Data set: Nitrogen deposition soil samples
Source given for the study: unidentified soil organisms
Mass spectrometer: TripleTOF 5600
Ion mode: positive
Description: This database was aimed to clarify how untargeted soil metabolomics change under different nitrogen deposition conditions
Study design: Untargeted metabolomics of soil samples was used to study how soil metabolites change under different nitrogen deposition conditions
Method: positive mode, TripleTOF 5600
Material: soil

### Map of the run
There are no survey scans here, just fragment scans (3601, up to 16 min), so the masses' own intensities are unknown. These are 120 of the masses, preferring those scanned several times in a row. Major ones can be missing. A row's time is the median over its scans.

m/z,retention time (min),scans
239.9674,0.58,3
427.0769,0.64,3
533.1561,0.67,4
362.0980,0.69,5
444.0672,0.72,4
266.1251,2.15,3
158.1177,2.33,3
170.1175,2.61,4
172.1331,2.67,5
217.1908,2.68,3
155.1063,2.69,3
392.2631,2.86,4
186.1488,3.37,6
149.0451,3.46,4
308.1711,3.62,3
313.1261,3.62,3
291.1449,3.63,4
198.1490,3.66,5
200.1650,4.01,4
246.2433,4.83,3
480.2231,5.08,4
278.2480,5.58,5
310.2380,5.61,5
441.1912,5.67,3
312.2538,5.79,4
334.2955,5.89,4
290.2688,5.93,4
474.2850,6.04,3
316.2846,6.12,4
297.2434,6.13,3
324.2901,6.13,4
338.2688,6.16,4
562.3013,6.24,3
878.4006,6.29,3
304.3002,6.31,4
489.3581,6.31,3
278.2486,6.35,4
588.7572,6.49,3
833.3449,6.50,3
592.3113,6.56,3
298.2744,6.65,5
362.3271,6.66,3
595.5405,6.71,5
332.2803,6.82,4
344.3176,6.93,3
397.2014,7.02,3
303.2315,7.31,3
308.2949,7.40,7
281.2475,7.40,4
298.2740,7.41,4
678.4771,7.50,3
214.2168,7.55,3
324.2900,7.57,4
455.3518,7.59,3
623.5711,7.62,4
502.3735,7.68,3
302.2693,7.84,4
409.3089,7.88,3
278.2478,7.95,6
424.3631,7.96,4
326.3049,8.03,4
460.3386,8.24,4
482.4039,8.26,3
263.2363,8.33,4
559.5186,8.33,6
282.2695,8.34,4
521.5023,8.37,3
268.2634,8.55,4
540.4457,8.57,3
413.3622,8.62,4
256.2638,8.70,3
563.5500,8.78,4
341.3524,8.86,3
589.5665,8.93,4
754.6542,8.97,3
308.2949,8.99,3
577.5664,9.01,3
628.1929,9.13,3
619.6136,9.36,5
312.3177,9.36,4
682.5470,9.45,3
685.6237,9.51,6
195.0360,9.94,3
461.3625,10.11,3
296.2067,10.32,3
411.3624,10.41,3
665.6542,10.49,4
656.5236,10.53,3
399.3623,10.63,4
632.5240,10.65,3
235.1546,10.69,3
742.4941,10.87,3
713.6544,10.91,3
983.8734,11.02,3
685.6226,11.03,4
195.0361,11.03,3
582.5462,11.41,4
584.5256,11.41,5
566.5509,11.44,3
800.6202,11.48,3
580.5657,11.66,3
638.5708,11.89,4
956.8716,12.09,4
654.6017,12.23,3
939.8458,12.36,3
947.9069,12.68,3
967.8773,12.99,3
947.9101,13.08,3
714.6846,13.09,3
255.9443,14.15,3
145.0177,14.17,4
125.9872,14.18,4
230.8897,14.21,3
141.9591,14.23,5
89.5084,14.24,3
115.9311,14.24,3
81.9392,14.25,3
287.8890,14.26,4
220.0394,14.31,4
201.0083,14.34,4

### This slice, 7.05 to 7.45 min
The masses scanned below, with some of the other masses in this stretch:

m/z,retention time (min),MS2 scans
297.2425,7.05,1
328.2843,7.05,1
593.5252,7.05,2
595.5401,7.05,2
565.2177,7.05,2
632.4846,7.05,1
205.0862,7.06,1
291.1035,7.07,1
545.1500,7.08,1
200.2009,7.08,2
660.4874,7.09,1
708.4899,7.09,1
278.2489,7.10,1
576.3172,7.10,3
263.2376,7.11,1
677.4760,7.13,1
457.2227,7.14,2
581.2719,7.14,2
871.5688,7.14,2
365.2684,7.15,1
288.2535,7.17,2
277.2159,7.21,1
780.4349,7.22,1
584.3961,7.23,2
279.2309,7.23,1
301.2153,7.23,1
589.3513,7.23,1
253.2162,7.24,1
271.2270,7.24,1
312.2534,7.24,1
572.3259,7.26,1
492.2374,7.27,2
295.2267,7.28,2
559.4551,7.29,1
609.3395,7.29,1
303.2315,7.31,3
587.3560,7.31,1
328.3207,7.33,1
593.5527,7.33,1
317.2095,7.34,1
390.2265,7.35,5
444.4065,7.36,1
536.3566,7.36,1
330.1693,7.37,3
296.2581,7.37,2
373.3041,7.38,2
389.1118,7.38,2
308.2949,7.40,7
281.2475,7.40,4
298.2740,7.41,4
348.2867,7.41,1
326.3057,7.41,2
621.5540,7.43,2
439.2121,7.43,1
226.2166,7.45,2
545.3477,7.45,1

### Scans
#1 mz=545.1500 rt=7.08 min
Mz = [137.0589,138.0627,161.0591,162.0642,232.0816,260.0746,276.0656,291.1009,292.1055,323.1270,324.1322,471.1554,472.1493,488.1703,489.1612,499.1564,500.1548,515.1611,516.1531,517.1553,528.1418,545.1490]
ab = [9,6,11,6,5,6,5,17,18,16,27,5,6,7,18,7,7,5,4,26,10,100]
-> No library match. Formula candidates: C28H25N4O6S+, score 0.27. Mass differences fit CO to 517.1553.

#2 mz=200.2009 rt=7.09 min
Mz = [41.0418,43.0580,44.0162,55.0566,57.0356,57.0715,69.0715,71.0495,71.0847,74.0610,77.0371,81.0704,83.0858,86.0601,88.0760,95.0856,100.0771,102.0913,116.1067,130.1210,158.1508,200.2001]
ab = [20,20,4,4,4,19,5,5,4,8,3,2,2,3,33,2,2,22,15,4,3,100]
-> [M+H]+ of C12H25NO; a weak lead is Dodecanamide, CCCCCCCCCCCC(N)=O or something close to it. Confidence 0.62.
Peak formulas, by exact mass:
- 57.0715 = C4H9+
- 69.0715 = C5H9+
- 71.0495 = C4H7O+
- 71.0847 = C5H11+
- 74.0610 = C3H8NO+
- 81.0704 = C6H9+
- 83.0858 = C6H11+
- 86.0601 = C4H8NO+
- 88.0760 = C4H10NO+
- 95.0856 = C7H11+
- 100.0771 = C5H10NO+
- 102.0913 = C5H12NO+ (loss of C7H14)
- 116.1067 = C6H14NO+ (loss of C6H12)
- 200.2001 = C12H26NO+ precursor

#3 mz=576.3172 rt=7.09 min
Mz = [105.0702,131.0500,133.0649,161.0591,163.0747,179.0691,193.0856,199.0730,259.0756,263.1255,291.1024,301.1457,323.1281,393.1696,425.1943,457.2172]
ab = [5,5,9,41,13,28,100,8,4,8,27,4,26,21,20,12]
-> C31H46NO9+; most likely C31H42O9 as [M+NH4]+. No structure assigned. Confidence 0.99.
Peak formulas, by exact mass:
- 105.0702 = C8H9+
- 131.0500 = C9H7O+
- 133.0649 = C9H9O+
- 161.0591 = C10H9O2+
- 163.0747 = C10H11O2+
- 179.0691 = C10H11O3+
- 193.0856 = C11H13O3+
- 259.0756 = C18H11O2+
- 291.1024 = C19H15O3+
- 301.1457 = C18H21O4+
Possible structures for C31H42O9 [M+NH4]+ (probability):
- COc1cc(C(OC)C(COC(=O)CC(C)C)Oc2ccc(C=CCOC(=O)CC(C)C)cc2OC)ccc1O, p=0.13
- not listed, p=0.87

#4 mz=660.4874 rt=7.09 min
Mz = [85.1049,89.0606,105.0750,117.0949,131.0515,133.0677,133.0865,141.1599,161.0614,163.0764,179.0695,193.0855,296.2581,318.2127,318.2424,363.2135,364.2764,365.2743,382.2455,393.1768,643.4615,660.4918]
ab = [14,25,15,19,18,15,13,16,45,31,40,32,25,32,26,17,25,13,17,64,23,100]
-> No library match. No confident formula. Mass differences fit NH3 to 643.4615. Fragments with one fitting formula: 89.0606 C4H9O2+.

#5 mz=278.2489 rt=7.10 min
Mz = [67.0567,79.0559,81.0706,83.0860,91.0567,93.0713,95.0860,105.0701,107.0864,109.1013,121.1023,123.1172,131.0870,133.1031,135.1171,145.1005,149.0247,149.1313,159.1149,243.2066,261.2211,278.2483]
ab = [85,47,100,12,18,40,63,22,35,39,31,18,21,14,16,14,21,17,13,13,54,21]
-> A weak lead: FA 18:3 amide, C18H31NO, [M+H]+. Confidence 0.66.
Peak formulas, by exact mass:
- 79.0559 = C6H7+
- 81.0706 = C6H9+
- 83.0860 = C6H11+
- 93.0713 = C7H9+
- 95.0860 = C7H11+
- 105.0701 = C8H9+
- 107.0864 = C8H11+
- 109.1013 = C8H13+
- 121.1023 = C9H13+
- 123.1172 = C9H15+
- 131.0870 = C10H11+
- 133.1031 = C10H13+
- 135.1171 = C10H15+
- 145.1005 = C11H13+
- 261.2211 = C18H29O+ (loss of NH3)
- 278.2483 = C18H32NO+ precursor

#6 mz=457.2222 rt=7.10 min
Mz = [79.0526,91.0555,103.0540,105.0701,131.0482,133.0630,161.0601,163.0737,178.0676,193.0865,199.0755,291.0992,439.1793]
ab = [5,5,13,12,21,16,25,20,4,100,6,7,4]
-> Tentative composition C26H33O7+. Confidence 0.83.
Peak formulas, by exact mass:
- 91.0555 = C7H7+
- 103.0540 = C8H7+
- 105.0701 = C8H9+
- 131.0482 = C9H7O+
- 161.0601 = C10H9O2+
- 193.0865 = C11H13O3+
- 199.0755 = C13H11O2+

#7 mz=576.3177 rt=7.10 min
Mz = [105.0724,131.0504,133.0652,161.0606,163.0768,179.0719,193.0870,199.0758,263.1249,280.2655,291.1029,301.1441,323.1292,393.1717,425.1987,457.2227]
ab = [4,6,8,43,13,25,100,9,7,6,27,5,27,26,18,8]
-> C31H46NO9+; most likely C31H42O9 as [M+NH4]+. No structure assigned. Confidence 0.99.
Peak formulas, by exact mass:
- 131.0504 = C9H7O+
- 133.0652 = C9H9O+
- 161.0606 = C10H9O2+
- 163.0768 = C10H11O2+
- 179.0719 = C10H11O3+
- 193.0870 = C11H13O3+
- 199.0758 = C13H11O2+
- 280.2655 = C18H34NO+
- 291.1029 = C19H15O3+
- 301.1441 = C18H21O4+
- 457.2227 = C26H33O7+
Possible structures for C31H42O9 [M+NH4]+ (probability):
- COc1cc(C(OC)C(COC(=O)CC(C)C)Oc2ccc(C=CCOC(=O)CC(C)C)cc2OC)ccc1O, p=0.13
- not listed, p=0.87

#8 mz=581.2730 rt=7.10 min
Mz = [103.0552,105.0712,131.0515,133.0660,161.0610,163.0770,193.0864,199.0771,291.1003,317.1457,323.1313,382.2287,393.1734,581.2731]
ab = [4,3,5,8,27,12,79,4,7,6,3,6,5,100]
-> Comes out with scan 3, and together they fit one molecule, C31H42O9, as [M+NH4]+ there and [M+Na]+ here. [M+Na]+ of C31H42O9; best candidate, uncertain: COc1cc(C(OC)C(COC(=O)CC(C)C)Oc2ccc(C=CCOC(=O)CC(C)C)cc2OC)ccc1O. Confidence 0.51.
Peak formulas, by exact mass:
- 103.0552 = C8H7+
- 105.0712 = C8H9+
- 133.0660 = C9H9O+
- 161.0610 = C10H9O2+
- 163.0770 = C10H11O2+
- 193.0864 = C11H13O3+
- 199.0771 = C13H11O2+
- 393.1734 = C24H25O5+
- 581.2731 = C31H42NaO9+ precursor
Possible structures for C31H42O9 [M+Na]+ (probability):
- COc1cc(C(OC)C(COC(=O)CC(C)C)Oc2ccc(C=CCOC(=O)CC(C)C)cc2OC)ccc1O, p=0.51
- not listed, p=0.49

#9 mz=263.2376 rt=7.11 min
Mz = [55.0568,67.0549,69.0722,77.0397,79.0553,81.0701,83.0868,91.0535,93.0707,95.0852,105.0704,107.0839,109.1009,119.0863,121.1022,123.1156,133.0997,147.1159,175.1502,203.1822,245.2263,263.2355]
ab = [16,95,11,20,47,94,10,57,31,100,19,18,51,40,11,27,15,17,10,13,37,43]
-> Tentative composition C18H31O+. Confidence 0.80.
Peak formulas, by exact mass:
- 67.0549 = C5H7+
- 77.0397 = C6H5+
- 79.0553 = C6H7+
- 81.0701 = C6H9+
- 83.0868 = C6H11+
- 91.0535 = C7H7+
- 93.0707 = C7H9+
- 95.0852 = C7H11+
- 105.0704 = C8H9+
- 109.1009 = C8H13+
- 119.0863 = C9H11+
- 121.1022 = C9H13+
- 147.1159 = C11H15+
- 175.1502 = C13H19+ (loss of C5H12O)
- 245.2263 = C18H29+ (loss of H2O)
- 263.2355 = C18H31O+ precursor

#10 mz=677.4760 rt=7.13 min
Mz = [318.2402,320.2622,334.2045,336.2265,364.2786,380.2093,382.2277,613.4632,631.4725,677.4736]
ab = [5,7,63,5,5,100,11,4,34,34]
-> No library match. Formula candidates: C38H65N2O8+, score 0.29. Mass differences fit CH2O2 to 631.4725.

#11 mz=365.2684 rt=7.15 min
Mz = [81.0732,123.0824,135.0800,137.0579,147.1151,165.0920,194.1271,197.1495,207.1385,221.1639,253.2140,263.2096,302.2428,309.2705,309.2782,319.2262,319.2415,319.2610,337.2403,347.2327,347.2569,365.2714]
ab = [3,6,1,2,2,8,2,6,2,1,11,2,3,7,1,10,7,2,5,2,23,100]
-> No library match. No confident formula. Mass differences fit H2O to 347.2569, C2H4 to 337.2403, C2H6O to 319.2262. Fragments with one fitting formula: 123.0824 C8H11O+.

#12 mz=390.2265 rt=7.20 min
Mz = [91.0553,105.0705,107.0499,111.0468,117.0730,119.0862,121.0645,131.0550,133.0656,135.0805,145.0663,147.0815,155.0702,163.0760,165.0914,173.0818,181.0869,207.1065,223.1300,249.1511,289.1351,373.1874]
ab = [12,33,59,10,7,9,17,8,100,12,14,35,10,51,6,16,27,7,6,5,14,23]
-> Ion formula C22H32NO5+; adduct and structure open. Confidence 0.99.
Peak formulas, by exact mass:
- 91.0553 = C7H7+
- 105.0705 = C8H9+
- 107.0499 = C7H7O+
- 119.0862 = C9H11+
- 121.0645 = C8H9O+
- 133.0656 = C9H9O+
- 135.0805 = C9H11O+
- 145.0663 = C10H9O+
- 147.0815 = C10H11O+
- 155.0702 = C8H11O3+
- 163.0760 = C10H11O2+
- 165.0914 = C10H13O2+
- 173.0818 = C8H13O4+
- 181.0869 = C10H13O3+
- 249.1511 = C15H21O3+

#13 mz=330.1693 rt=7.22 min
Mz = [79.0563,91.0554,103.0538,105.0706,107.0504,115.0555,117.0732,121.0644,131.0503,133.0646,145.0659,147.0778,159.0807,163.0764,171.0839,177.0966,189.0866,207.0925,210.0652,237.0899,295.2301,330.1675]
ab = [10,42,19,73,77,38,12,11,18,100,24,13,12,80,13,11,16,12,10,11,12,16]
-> Tentative: 2,2`-{Methylenebis[(4,1-phenylene)oxymethylene]}bis(oxirane) (C19H20O4, [M+NH4]+), c1cc(OCC2CO2)ccc1Cc1ccc(OCC2CO2)cc1, or a close isomer.
Peak formulas, by exact mass:
- 91.0554 = C7H7+
- 103.0538 = C8H7+
- 107.0504 = C7H7O+
- 115.0555 = C9H7+
- 121.0644 = C8H9O+
- 133.0646 = C9H9O+
- 145.0659 = C10H9O+
- 159.0807 = C11H11O+
- 163.0764 = C10H11O2+
- 237.0899 = C16H13O2+
- 330.1675 = C19H24NO4+ precursor

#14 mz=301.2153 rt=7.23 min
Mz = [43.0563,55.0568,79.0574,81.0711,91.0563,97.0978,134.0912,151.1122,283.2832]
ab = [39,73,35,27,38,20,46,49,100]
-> Ion formula C18H30NaO2+; adduct and structure open. This ion alone may not settle the call.

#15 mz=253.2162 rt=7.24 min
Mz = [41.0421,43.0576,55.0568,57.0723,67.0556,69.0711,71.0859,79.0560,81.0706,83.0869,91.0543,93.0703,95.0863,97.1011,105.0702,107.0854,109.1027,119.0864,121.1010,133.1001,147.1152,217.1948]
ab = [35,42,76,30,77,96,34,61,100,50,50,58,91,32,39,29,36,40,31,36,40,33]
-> Ion formula C16H29O2+; adduct and structure open. Confidence 1.00.
Peak formulas, by exact mass:
- 67.0556 = C5H7+
- 69.0711 = C5H9+
- 71.0859 = C5H11+
- 79.0560 = C6H7+
- 81.0706 = C6H9+
- 83.0869 = C6H11+
- 91.0543 = C7H7+
- 93.0703 = C7H9+
- 95.0863 = C7H11+
- 97.1011 = C7H13+
- 105.0702 = C8H9+
- 107.0854 = C8H11+
- 109.1027 = C8H13+
- 119.0864 = C9H11+
- 121.1010 = C9H13+
- 133.1001 = C10H13+
- 217.1948 = C16H25+ (loss of 2 H2O)

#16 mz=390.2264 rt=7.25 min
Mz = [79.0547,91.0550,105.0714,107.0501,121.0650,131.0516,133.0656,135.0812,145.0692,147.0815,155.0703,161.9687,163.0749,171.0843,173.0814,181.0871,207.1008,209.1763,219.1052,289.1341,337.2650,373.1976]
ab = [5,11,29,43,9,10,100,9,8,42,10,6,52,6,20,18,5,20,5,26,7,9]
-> Ion formula C22H32NO5+; adduct and structure open. Confidence 0.99.
Peak formulas, by exact mass:
- 79.0547 = C6H7+
- 91.0550 = C7H7+
- 105.0714 = C8H9+
- 107.0501 = C7H7O+
- 121.0650 = C8H9O+
- 133.0656 = C9H9O+
- 135.0812 = C9H11O+
- 147.0815 = C10H11O+
- 155.0703 = C8H11O3+
- 163.0749 = C10H11O2+
- 173.0814 = C8H13O4+
- 181.0871 = C10H13O3+
- 207.1008 = C12H15O3+

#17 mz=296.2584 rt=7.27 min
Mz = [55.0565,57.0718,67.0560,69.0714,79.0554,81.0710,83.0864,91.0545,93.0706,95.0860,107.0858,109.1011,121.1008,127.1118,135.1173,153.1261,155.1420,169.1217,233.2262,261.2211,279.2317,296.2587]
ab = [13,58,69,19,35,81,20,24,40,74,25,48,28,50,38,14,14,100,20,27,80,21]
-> Ion formula C18H34NO2+; adduct and structure open. Confidence 1.00.
Peak formulas, by exact mass:
- 67.0560 = C5H7+
- 69.0714 = C5H9+
- 79.0554 = C6H7+
- 81.0710 = C6H9+
- 83.0864 = C6H11+
- 91.0545 = C7H7+
- 93.0706 = C7H9+
- 95.0860 = C7H11+
- 107.0858 = C8H11+
- 109.1011 = C8H13+
- 121.1008 = C9H13+
- 127.1118 = C8H15O+
- 135.1173 = C10H15+
- 155.1420 = C10H19O+
- 169.1217 = C10H17O2+
- 233.2262 = C17H29+ (loss of CH5NO2)
- 261.2211 = C18H29O+ (loss of H2O + NH3)
- 279.2317 = C18H31O2+ (loss of NH3)
- 296.2587 = C18H34NO2+ precursor

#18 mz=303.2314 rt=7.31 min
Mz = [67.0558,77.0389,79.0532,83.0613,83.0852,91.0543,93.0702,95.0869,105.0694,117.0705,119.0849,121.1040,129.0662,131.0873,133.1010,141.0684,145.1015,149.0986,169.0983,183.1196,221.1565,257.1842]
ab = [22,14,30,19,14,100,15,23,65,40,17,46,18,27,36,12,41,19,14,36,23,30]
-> Ion formula C20H31O2+; adduct and structure open. Confidence 0.99.
Peak formulas, by exact mass:
- 67.0558 = C5H7+
- 77.0389 = C6H5+
- 79.0532 = C6H7+
- 83.0852 = C6H11+
- 91.0543 = C7H7+
- 93.0702 = C7H9+
- 95.0869 = C7H11+
- 105.0694 = C8H9+
- 117.0705 = C9H9+
- 119.0849 = C9H11+
- 131.0873 = C10H11+
- 133.1010 = C10H13+
- 145.1015 = C11H13+

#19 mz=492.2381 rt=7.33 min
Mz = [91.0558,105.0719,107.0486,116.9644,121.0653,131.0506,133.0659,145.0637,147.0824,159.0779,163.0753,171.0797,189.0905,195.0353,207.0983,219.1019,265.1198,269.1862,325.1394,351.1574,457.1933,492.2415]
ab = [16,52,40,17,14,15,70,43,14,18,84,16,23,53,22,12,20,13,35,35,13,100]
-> C29H34NO6+; most likely C29H30O6 as [M+NH4]+. No structure assigned. Confidence 0.97.
Peak formulas, by exact mass:
- 91.0558 = C7H7+
- 107.0486 = C7H7O+
- 121.0653 = C8H9O+
- 131.0506 = C9H7O+
- 133.0659 = C9H9O+
- 147.0824 = C10H11O+
- 163.0753 = C10H11O2+
- 171.0797 = C12H11O+
- 189.0905 = C12H13O2+
- 219.1019 = C13H15O3+
- 351.1574 = C22H23O4+
- 492.2415 = C29H34NO6+ precursor

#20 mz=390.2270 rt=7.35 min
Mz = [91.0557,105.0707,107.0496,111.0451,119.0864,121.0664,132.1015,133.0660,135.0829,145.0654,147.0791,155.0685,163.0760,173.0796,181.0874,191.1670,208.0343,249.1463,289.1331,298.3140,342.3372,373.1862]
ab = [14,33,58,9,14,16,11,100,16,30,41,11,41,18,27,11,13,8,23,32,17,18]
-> Ion formula C22H32NO5+; adduct and structure open. Confidence 0.99.
Peak formulas, by exact mass:
- 91.0557 = C7H7+
- 105.0707 = C8H9+
- 107.0496 = C7H7O+
- 111.0451 = C6H7O2+
- 119.0864 = C9H11+
- 121.0664 = C8H9O+
- 133.0660 = C9H9O+
- 145.0654 = C10H9O+
- 163.0760 = C10H11O2+
- 181.0874 = C10H13O3+

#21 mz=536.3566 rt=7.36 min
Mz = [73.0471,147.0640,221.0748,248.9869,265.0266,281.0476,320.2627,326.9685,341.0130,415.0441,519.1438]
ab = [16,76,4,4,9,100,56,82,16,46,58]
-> Tentative composition C25H55KNO8+. This ion alone may not settle the call.

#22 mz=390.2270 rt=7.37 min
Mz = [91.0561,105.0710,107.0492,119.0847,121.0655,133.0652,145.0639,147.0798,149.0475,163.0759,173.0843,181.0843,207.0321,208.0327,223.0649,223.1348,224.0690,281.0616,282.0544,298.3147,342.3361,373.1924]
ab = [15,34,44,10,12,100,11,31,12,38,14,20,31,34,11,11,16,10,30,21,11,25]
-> Tentative composition C22H32NO5+. Confidence 0.82.
Peak formulas, by exact mass:
- 105.0710 = C8H9+
- 107.0492 = C7H7O+
- 119.0847 = C9H11+
- 121.0655 = C8H9O+
- 133.0652 = C9H9O+
- 145.0639 = C10H9O+
- 147.0798 = C10H11O+
- 163.0759 = C10H11O2+
- 223.1348 = C13H19O3+

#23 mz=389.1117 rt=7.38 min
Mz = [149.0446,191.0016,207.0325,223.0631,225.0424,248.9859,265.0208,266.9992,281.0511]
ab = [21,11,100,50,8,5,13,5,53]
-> Likely siloxane background ion. Confidence 0.95.

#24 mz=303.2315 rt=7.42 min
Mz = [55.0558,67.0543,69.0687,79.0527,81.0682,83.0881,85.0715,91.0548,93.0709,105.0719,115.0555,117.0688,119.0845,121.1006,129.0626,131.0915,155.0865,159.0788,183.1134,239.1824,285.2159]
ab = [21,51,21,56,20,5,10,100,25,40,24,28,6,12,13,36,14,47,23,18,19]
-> C20H31O2+; most likely C20H30O2 as [M+H]+. No structure assigned. Confidence 0.87.
Peak formulas, by exact mass:
- 55.0558 = C4H7+
- 67.0543 = C5H7+
- 69.0687 = C5H9+
- 91.0548 = C7H7+
- 93.0709 = C7H9+
- 115.0555 = C9H7+
- 117.0688 = C9H9+
- 119.0845 = C9H11+
- 121.1006 = C9H13+
- 155.0865 = C12H11+
- 239.1824 = C18H23+
Possible structures for C20H30O2 [M+H]+ (probability):
- Mibolerone, CC1CC2=CC(=O)CCC2C2CCC3(C)C(CCC3(C)O)C12, p=0.16
- not listed, p=0.84

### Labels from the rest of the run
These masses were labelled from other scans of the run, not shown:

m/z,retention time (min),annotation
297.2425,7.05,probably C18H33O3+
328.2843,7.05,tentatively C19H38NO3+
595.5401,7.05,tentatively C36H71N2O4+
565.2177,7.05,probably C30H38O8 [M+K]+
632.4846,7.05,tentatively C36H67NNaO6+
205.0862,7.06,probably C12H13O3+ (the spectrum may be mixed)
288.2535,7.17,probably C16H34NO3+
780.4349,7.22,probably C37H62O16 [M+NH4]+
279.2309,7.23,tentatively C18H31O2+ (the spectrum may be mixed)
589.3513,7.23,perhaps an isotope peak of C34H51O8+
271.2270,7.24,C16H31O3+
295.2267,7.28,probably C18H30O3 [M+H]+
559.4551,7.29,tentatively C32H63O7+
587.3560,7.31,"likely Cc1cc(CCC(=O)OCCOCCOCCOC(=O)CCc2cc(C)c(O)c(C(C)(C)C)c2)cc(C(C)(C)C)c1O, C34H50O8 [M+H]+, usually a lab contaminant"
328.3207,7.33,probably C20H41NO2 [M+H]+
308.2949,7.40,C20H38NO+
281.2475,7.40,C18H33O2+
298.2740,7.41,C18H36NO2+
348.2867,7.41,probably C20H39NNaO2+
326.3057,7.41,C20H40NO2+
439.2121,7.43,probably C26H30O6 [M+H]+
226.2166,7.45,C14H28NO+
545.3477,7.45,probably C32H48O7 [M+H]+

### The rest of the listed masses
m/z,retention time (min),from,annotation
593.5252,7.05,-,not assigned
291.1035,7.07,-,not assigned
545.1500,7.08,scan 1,not assigned
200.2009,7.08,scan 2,"tentatively Dodecanamide or an isomer, C12H25NO [M+H]+, usually a lab contaminant"
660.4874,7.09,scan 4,not assigned
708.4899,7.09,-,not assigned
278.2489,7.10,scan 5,"tentatively FA 18:3 amide, C18H31NO [M+H]+"
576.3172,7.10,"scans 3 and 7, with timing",probably [M+NH4]+ of the molecule that gives 581.2719 (C31H42O9)
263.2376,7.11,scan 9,tentatively C18H31O+
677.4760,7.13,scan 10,not assigned
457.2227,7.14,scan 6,tentatively C26H33O7+
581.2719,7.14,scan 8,"tentatively COc1cc(C(OC)C(COC(=O)CC(C)C)Oc2ccc(C=CCOC(=O)CC(C)C)cc2OC)ccc1O, C31H42O9 [M+Na]+"
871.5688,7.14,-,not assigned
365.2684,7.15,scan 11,not assigned
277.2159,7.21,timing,probably [M+H-H2O]+ of the molecule that gives 295.2267 (C18H30O3)
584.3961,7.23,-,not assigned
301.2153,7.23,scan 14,probably C18H30NaO2+
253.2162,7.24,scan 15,C16H29O2+
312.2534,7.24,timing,probably [M+NH4]+ of the molecule that gives 295.2267 (C18H30O3)
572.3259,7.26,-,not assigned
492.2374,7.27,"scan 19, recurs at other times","probably C29H30O6 [M+NH4]+ (perhaps background, or a peak's tail)"
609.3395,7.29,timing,"probably [M+Na]+ of the molecule that gives 587.3560 (C34H50O8), usually a lab contaminant"
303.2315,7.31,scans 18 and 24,probably C20H30O2 [M+H]+
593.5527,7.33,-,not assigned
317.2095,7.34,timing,probably [M+Na]+ of the molecule that gives 295.2267 (C18H30O3)
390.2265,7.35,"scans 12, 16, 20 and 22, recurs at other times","C22H32NO5+ (perhaps background, or a peak's tail)"
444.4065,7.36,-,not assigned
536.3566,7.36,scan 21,tentatively C25H55KNO8+
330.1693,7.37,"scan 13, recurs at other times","tentatively 2,2`-{Methylenebis[(4,1-phenylene)oxymethylene]}bis(oxirane) or an isomer, C19H20O4 [M+NH4]+, usually a lab contaminant (perhaps background, or a peak's tail)"
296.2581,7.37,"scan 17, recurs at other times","C18H34NO2+ (perhaps background, or a peak's tail)"
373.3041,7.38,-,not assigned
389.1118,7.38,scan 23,probably a siloxane background ion
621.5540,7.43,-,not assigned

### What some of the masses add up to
- At 7.14 min, 2 masses probably come from one molecule, tentatively COc1cc(C(OC)C(COC(=O)CC(C)C)Oc2ccc(C=CCOC(=O)CC(C)C)cc2OC)ccc1O (C31H42O9): 581.2719 [M+Na]+ and 576.3172 [M+NH4]+.
- At 7.28 min, 4 masses probably come from one molecule, C18H30O3: 295.2267 [M+H]+, 317.2095 [M+Na]+, 312.2534 [M+NH4]+ and 277.2159 [M+H-H2O]+.
- At 7.31 min, 2 masses probably come from one molecule, likely Cc1cc(CCC(=O)OCCOCCOCCOC(=O)CCc2cc(C)c(O)c(C(C)(C)C)c2)cc(C(C)(C)C)c1O (C34H50O8), usually a lab contaminant: 587.3560 [M+H]+ and 609.3395 [M+Na]+.